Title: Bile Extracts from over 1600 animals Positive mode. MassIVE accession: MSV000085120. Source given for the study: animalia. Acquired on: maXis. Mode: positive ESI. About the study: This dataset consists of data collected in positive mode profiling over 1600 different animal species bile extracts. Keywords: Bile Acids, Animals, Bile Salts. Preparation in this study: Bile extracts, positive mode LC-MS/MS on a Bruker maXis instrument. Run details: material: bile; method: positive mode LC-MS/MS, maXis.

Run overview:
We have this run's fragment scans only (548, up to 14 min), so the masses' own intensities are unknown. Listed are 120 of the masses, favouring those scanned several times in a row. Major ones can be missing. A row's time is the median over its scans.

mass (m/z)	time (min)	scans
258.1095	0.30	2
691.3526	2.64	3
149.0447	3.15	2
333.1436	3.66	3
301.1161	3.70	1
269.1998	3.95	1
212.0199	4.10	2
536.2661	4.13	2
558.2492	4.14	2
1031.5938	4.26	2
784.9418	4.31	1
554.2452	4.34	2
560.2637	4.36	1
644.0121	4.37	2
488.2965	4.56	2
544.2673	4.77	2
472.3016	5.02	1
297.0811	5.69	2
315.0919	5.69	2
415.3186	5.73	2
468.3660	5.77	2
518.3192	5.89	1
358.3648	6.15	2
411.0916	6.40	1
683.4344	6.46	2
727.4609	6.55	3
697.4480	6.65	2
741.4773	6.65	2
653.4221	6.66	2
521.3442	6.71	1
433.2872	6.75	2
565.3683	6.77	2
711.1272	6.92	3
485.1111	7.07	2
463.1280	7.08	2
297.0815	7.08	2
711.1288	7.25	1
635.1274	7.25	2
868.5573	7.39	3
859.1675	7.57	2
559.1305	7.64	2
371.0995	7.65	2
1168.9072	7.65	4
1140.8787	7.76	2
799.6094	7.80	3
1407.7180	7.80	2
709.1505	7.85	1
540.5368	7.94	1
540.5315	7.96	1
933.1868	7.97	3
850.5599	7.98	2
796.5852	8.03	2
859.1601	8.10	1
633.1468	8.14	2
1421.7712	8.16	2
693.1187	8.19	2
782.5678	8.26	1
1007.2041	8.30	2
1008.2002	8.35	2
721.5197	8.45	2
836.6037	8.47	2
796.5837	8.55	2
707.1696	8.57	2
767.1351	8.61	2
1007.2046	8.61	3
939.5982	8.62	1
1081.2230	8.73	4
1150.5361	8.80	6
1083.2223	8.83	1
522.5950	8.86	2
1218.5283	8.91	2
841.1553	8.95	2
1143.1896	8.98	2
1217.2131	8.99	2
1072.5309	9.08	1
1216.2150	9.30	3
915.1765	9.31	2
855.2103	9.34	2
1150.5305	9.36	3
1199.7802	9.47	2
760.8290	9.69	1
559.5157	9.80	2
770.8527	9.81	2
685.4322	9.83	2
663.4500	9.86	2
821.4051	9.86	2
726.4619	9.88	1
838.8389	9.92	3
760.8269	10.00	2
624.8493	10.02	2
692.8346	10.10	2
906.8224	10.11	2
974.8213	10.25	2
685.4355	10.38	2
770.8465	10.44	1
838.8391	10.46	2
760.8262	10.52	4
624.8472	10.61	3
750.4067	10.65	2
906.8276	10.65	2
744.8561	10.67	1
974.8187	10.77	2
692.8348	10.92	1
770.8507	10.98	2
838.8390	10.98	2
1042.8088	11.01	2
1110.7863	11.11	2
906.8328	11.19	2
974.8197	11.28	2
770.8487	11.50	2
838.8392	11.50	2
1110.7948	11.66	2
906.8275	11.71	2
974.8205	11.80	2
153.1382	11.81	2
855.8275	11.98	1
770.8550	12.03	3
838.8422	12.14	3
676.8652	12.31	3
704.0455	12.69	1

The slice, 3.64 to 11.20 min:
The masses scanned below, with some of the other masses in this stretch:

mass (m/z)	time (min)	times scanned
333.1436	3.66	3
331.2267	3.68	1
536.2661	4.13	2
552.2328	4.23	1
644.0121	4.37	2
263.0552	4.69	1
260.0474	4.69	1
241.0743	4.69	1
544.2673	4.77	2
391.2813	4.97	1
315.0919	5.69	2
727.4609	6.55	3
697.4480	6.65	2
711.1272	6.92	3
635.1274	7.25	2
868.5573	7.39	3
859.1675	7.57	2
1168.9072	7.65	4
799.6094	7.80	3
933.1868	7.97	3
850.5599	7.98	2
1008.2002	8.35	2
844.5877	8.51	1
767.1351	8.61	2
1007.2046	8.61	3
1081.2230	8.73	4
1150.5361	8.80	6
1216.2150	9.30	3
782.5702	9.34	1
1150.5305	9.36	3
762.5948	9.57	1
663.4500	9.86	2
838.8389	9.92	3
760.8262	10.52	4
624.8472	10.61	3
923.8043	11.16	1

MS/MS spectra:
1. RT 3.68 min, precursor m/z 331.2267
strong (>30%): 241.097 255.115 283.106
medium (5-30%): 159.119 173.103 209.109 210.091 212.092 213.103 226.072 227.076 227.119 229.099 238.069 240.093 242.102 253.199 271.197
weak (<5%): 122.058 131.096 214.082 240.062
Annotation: Best ion formula, uncertain: C21H31O3+. A better scan would help confirm this. Much of the strong signal is not assigned to this ion.

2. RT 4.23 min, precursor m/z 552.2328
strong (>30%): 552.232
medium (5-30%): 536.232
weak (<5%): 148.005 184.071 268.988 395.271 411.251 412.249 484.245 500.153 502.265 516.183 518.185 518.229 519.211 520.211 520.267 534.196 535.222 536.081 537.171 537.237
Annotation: Best ion formula, uncertain: C27H35N3NaO8+. A better scan would help confirm this.

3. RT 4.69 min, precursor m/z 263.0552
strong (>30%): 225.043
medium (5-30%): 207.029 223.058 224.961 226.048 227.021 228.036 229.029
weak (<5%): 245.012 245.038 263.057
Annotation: Reads as siloxane background ion.

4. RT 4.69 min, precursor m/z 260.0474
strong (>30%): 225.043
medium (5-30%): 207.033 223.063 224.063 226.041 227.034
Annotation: Reads as siloxane background ion.

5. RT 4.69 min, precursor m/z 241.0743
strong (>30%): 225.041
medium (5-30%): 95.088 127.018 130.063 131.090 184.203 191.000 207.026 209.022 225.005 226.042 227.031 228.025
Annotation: Reads as siloxane background ion.

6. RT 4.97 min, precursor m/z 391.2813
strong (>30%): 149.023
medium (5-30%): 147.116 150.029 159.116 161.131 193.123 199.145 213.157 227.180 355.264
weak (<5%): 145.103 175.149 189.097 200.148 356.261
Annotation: C24H39O4+; most likely C24H38O4 as [M+H]+. No structure assigned. Class: Benzene and substituted derivatives.
Annotated peaks:
  147.116: C11H15+
  149.023: C8H5O3+
  159.116: C12H15+
  161.131: C12H17+
  175.149: C13H19+
  193.123: C12H17O2+ (loss of C12H22O2)
  227.180: C17H23+ (loss of C7H16O4)
  355.264: C24H35O2+ (loss of 2 H2O)

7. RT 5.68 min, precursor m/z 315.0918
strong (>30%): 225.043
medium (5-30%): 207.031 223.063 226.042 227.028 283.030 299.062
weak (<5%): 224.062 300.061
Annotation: Reads as siloxane background ion.

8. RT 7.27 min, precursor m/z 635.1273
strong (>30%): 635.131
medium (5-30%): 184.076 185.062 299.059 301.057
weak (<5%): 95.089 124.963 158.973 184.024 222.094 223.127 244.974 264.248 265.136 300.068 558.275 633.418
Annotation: Reads as siloxane background ion. A better scan would help confirm this.

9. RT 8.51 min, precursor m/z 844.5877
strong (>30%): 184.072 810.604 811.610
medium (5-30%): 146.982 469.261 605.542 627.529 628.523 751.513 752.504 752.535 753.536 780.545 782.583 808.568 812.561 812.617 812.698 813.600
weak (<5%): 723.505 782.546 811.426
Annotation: Mass differences fit CH4O to 812.561, H2S to 810.604, 2 H2O to 808.568. No confident formula. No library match.

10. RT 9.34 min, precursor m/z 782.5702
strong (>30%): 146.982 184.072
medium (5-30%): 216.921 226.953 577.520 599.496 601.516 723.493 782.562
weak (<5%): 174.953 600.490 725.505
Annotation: Best ion formula, uncertain: C42H82NNaO8P+.
Annotated peaks:
  146.982: C2H5NaO4P+
  723.493: C39H73NaO8P+ (loss of C3H9N)
  725.505: C39H75NaO8P+ (loss of C3H7N)
  782.562: C42H82NNaO8P+ (precursor)

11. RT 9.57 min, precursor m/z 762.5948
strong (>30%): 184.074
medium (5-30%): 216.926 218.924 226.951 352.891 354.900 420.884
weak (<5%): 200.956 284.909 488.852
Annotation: Fragments are those of a phosphatidylcholine. Mass fits PC 34:0, C42H84NO8P, as [M+H]+. Only the total of carbons and double bonds is known.

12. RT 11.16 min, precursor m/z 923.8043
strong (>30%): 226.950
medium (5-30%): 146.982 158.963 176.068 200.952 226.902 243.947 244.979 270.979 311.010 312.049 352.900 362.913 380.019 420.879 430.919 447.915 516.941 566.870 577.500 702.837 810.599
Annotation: Probably not a sample metabolite as such: salt cluster ion, C13H16NO24Na12K2+. A better scan would help confirm this.

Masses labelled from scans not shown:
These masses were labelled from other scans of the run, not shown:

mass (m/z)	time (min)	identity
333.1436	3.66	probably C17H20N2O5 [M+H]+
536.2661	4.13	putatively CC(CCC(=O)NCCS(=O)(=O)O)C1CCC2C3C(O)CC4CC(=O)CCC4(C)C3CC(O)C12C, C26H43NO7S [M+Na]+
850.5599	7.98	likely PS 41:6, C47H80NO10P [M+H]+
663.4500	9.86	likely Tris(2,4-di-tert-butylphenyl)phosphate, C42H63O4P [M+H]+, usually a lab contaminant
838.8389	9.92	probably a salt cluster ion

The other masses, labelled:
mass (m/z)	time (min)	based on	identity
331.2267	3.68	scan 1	tentatively C21H31O3+ (the spectrum may be mixed)
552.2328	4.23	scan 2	tentatively C27H35N3NaO8+
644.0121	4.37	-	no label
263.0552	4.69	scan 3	probably a siloxane background ion
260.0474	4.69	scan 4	probably a siloxane background ion
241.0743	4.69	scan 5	probably a siloxane background ion
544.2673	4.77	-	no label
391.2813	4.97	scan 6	probably C24H38O4 [M+H]+
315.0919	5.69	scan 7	probably a siloxane background ion
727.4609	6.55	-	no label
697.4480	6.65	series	likely an ethoxylated polymer, in a series 44.026 Da apart in neutral mass
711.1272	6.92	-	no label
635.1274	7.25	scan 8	probably a siloxane background ion
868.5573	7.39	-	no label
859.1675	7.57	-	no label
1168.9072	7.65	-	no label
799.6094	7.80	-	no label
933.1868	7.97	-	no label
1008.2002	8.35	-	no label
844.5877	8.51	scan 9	no label
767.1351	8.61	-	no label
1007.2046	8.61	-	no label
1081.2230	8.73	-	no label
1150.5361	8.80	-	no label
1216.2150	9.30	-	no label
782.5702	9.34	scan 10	tentatively C42H82NNaO8P+
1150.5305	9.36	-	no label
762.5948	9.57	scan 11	PC 34:0, C42H84NO8P [M+H]+
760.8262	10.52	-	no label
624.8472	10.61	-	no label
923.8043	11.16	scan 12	probably a salt cluster ion